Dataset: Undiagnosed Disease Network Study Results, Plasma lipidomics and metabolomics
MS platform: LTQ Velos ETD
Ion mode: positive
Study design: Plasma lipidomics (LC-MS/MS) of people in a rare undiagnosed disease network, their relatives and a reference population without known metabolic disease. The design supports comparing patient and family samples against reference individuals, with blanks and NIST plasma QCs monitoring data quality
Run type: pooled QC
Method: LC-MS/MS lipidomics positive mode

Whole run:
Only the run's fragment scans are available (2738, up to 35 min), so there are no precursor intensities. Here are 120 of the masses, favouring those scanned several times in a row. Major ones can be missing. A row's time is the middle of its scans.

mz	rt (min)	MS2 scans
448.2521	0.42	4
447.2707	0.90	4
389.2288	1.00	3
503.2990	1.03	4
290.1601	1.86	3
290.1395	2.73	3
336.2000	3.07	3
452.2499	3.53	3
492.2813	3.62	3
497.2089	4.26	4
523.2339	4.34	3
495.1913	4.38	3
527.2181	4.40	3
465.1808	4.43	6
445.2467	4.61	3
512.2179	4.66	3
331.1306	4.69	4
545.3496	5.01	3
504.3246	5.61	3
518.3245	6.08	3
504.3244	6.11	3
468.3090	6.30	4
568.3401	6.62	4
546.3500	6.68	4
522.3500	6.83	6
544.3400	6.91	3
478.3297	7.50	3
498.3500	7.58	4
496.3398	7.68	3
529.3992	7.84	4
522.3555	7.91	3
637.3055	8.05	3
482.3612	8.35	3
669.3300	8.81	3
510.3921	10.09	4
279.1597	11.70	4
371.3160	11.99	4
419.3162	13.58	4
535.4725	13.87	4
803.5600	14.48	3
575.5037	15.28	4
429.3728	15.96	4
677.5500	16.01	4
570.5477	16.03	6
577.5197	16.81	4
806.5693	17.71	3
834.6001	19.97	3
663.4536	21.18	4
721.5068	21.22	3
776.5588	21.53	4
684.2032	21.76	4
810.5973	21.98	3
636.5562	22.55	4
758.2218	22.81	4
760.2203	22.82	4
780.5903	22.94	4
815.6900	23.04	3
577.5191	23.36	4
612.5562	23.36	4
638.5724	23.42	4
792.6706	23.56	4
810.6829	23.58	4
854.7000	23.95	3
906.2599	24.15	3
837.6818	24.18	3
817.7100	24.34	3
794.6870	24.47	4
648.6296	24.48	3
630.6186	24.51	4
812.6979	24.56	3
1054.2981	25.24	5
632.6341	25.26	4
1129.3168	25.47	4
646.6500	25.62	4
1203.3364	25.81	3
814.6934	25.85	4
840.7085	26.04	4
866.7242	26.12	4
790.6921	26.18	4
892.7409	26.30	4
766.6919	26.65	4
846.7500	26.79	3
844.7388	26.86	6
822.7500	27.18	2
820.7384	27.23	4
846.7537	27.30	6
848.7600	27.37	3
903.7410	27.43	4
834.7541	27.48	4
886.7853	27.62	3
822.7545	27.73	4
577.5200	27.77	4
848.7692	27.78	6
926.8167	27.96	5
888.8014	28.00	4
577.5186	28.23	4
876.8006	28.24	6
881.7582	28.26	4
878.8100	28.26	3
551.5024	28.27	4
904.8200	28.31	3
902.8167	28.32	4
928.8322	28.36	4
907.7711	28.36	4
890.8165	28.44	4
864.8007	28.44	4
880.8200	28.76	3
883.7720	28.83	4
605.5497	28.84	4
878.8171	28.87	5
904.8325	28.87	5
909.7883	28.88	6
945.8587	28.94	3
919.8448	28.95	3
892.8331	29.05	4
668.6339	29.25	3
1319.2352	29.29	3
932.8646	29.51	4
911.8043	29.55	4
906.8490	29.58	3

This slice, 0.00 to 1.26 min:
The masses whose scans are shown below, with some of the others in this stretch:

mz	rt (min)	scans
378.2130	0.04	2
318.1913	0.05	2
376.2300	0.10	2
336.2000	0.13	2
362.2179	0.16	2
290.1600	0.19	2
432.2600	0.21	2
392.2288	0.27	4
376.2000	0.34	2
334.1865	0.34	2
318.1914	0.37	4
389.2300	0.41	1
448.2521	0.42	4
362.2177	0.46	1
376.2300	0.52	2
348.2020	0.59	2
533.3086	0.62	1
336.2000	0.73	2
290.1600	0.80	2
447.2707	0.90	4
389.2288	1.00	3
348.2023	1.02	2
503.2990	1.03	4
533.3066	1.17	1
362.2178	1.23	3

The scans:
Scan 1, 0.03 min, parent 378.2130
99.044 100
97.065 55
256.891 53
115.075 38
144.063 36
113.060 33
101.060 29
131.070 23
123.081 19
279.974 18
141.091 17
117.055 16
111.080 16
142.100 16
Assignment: Best ion formula, uncertain: C17H32NO8+. The call may need more than this one scan.
Peaks: 97.065 C6H9O+; 99.044 C5H7O2+; 101.060 C5H9O2+; 111.080 C7H11O+; 113.060 C6H9O2+; 115.075 C6H11O2+; 117.055 C5H9O3+; 123.081 C8H11O+; 131.070 C6H11O3+; 141.091 C8H13O2+

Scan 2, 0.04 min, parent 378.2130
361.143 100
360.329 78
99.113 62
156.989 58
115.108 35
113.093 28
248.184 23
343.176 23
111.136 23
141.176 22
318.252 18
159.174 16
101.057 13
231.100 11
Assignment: Precursor loses H2O + NH3 to 343.176. Low-mass fragments fit 159.174 C10H23O+. No confident formula. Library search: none.

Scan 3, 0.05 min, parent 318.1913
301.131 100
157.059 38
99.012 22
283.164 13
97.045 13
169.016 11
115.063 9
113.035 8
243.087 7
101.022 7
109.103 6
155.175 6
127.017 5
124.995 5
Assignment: Ion formula C15H28NO6+; adduct and structure open. A better scan would help confirm this. Some main peaks are unassigned, so the spectrum may be mixed.

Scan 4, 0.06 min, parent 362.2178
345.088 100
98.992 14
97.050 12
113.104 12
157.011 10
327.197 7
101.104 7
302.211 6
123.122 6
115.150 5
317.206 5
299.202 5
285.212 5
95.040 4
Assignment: Ion formula C17H32NO7+; adduct and structure open. A better scan would help confirm this. Some main peaks are unassigned, so the spectrum may be mixed.

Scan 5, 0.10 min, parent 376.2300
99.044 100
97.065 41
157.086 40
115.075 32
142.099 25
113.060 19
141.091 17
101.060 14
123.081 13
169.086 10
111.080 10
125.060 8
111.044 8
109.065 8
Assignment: Ranked ion formulas (unconfirmed): C16H35NNaO7+, score 0.75. The first would be C16H35NO7 as [M+Na]+. Assuming C16H35NNaO7+: fragment formulas: 169.086 C9H13O3+, 157.086 C8H13O3+, 141.091 C8H13O2+, 125.060 C7H9O2+, 123.081 C8H11O+, 115.075 C6H11O2+, 113.060 C6H9O2+, 111.080 C7H11O+, 111.044 C6H7O2+, 109.065 C7H9O+, 101.060 C5H9O2+, 99.044 C5H7O2+, 97.065 C6H9O+. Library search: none.

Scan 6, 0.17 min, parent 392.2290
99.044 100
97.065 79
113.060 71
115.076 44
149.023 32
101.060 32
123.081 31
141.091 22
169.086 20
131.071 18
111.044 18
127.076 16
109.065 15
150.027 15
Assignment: Best ion formula, uncertain: C18H34NO8+.
Peaks: 97.065 C6H9O+; 99.044 C5H7O2+; 101.060 C5H9O2+; 109.065 C7H9O+; 111.044 C6H7O2+; 113.060 C6H9O2+; 115.076 C6H11O2+; 123.081 C8H11O+; 127.076 C7H11O2+; 131.071 C6H11O3+; 141.091 C8H13O2+; 149.023 C8H5O3+; 169.086 C9H13O3+

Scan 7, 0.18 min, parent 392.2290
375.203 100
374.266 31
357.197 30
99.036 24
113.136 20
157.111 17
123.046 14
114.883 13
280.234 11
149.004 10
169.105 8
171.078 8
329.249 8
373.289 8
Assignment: Best ion formula, uncertain: C19H30N5O4+.

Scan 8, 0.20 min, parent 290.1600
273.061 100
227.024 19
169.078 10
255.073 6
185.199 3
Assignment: Ion formula C13H24NO6+; adduct and structure open. A better scan would help confirm this. Some main peaks are unassigned, so the spectrum may be mixed.

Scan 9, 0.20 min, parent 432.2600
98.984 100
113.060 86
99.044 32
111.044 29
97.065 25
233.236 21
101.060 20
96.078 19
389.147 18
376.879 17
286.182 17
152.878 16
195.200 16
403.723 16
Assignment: Low-mass fragments fit 113.060 C6H9O2+, 101.060 C5H9O2+, 97.065 C6H9O+. No confident formula. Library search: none.

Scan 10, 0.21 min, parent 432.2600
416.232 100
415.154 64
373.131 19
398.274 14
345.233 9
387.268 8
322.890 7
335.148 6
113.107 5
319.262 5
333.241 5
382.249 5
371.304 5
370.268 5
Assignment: Precursor loses H2S to 398.274. Low-mass fragments fit 113.107 C6H13N2+. No confident formula. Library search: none.

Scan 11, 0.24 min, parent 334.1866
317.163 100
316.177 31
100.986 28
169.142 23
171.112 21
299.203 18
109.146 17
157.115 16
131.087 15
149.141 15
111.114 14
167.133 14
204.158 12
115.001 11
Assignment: Precursor loses H2O to 316.177. Low-mass fragments fit 149.141 C5H17N4O+. Ranked ion formulas (unconfirmed): C16H24N5O3+, score 0.13. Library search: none.

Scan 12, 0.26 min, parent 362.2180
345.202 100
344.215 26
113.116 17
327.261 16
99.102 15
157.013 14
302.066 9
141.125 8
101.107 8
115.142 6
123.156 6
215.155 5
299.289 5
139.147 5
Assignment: Ion formula C17H32NO7+; adduct and structure open. A better scan would help confirm this. Some main peaks are unassigned, so the spectrum may be mixed.

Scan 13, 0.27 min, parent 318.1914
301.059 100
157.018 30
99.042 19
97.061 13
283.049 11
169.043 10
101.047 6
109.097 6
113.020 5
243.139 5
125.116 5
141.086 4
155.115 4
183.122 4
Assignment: Ion formula C15H28NO6+; adduct and structure open. A better scan would help confirm this. Some main peaks are unassigned, so the spectrum may be mixed.

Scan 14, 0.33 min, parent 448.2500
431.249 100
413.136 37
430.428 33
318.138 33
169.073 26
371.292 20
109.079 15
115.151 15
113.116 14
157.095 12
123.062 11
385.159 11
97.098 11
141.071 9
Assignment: Low-mass fragments fit 141.071 C11H9+. No confident formula. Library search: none.

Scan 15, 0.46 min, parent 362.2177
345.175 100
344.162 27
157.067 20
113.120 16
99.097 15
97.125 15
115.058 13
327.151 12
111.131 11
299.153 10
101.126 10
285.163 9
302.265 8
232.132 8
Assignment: Ion formula C17H32NO7+; adduct and structure open. A better scan would help confirm this. Some main peaks are unassigned, so the spectrum may be mixed.

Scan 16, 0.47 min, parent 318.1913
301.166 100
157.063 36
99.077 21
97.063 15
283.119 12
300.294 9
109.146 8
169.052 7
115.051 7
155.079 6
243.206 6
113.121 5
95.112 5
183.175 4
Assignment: C15H28NO6+; most likely C15H24O6 as [M+NH4]+. No structure assigned. A better scan would help confirm this.
Peaks: 301.166 C15H25O6+

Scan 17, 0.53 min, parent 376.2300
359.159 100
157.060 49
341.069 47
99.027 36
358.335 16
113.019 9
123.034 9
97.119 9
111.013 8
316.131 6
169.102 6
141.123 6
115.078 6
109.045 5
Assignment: Low-mass fragments fit 169.102 C13H13+, 157.060 C6H9N2O3+. No confident formula. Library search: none.

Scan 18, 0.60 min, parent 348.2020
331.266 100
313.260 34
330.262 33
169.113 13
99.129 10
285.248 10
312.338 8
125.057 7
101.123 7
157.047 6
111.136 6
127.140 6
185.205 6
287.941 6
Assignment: Best ion formula, uncertain: C16H30NO7+. A better scan would help confirm this. Some main peaks are unassigned, so the spectrum may be mixed.

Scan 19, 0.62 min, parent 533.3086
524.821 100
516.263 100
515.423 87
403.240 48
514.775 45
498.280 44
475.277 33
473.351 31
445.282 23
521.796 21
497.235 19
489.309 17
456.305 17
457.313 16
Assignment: Best ion formula, uncertain: C28H46NaO8+. Some main peaks are unassigned, so the spectrum may be mixed.

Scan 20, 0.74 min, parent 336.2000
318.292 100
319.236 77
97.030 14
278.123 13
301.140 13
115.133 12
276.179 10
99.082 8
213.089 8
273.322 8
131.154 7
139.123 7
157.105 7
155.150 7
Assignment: Low-mass fragments fit 139.123 C8H15N2+, 131.154 C7H19N2+. No confident formula. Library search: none.

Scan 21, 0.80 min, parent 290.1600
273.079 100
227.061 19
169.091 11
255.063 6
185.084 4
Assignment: Ion formula C13H24NO6+; adduct and structure open. A better scan would help confirm this. Some main peaks are unassigned, so the spectrum may be mixed.

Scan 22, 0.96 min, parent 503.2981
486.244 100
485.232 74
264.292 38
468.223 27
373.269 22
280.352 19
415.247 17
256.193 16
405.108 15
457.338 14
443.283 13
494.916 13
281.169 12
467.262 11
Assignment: Best ion formula, uncertain: C27H44NaO7+. A better scan would help confirm this.

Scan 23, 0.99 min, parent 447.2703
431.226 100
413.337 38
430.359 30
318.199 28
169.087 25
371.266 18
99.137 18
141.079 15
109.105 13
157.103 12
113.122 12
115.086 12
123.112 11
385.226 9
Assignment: Low-mass fragments fit 115.086 C5H11N2O+. No confident formula. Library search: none.

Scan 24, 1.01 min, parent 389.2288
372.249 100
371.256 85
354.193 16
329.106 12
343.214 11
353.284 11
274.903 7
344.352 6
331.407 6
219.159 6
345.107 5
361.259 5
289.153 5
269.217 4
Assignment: Best ion formula, uncertain: C18H33N2O7+. This ion alone may not settle the call. Some main peaks are unassigned, so the spectrum may be mixed.

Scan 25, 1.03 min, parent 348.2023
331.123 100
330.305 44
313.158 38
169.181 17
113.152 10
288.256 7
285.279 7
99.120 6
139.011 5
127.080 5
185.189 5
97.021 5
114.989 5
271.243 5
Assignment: Best ion formula, uncertain: C16H30NO7+. A better scan would help confirm this. Some main peaks are unassigned, so the spectrum may be mixed.

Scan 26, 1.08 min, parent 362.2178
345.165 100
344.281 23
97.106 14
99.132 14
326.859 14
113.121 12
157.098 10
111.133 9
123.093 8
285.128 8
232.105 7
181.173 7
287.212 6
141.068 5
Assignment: Ion formula C17H32NO7+; adduct and structure open. A better scan would help confirm this. Some main peaks are unassigned, so the spectrum may be mixed.

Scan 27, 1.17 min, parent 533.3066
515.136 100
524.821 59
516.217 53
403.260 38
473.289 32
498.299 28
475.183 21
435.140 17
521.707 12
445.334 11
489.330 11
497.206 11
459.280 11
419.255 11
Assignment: Best ion formula, uncertain: C28H46NaO8+. A better scan would help confirm this. Some main peaks are unassigned, so the spectrum may be mixed.

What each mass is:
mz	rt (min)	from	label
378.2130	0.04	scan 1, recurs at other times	tentatively C17H32NO8+ (perhaps background, or a peak's tail)
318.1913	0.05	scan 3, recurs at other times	probably C15H28NO6+ (the spectrum may be mixed) (perhaps background, or a peak's tail)
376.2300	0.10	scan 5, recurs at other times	not assigned (perhaps background, or a peak's tail)
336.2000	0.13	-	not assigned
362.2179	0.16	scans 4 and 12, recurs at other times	probably C17H32NO7+ (the spectrum may be mixed) (perhaps background, or a peak's tail)
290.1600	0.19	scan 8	probably C13H24NO6+ (the spectrum may be mixed)
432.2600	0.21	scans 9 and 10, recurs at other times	not assigned (perhaps background, or a peak's tail)
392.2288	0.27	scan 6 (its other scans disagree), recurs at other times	tentatively C18H34NO8+ (perhaps background, or a peak's tail)
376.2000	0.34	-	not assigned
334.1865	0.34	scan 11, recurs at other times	not assigned (perhaps background, or a peak's tail)
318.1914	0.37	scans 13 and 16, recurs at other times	probably C15H24O6 [M+NH4]+ (perhaps background, or a peak's tail)
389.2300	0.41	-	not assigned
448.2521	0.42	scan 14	not assigned
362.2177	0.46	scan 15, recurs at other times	probably C17H32NO7+ (the spectrum may be mixed) (perhaps background, or a peak's tail)
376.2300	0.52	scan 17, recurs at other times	not assigned (perhaps background, or a peak's tail)
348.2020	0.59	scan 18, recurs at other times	tentatively C16H30NO7+ (the spectrum may be mixed) (perhaps background, or a peak's tail)
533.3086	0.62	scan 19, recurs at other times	tentatively C28H46NaO8+ (the spectrum may be mixed) (perhaps background, or a peak's tail)
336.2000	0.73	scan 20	not assigned
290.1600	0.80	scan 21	probably C13H24NO6+ (the spectrum may be mixed)
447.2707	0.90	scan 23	not assigned
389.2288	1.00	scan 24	tentatively C18H33N2O7+ (the spectrum may be mixed)
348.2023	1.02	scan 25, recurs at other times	tentatively C16H30NO7+ (the spectrum may be mixed) (perhaps background, or a peak's tail)
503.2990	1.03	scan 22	tentatively C27H44NaO7+
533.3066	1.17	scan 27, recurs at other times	tentatively C28H46NaO8+ (the spectrum may be mixed) (perhaps background, or a peak's tail)
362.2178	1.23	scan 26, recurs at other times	probably C17H32NO7+ (the spectrum may be mixed) (perhaps background, or a peak's tail)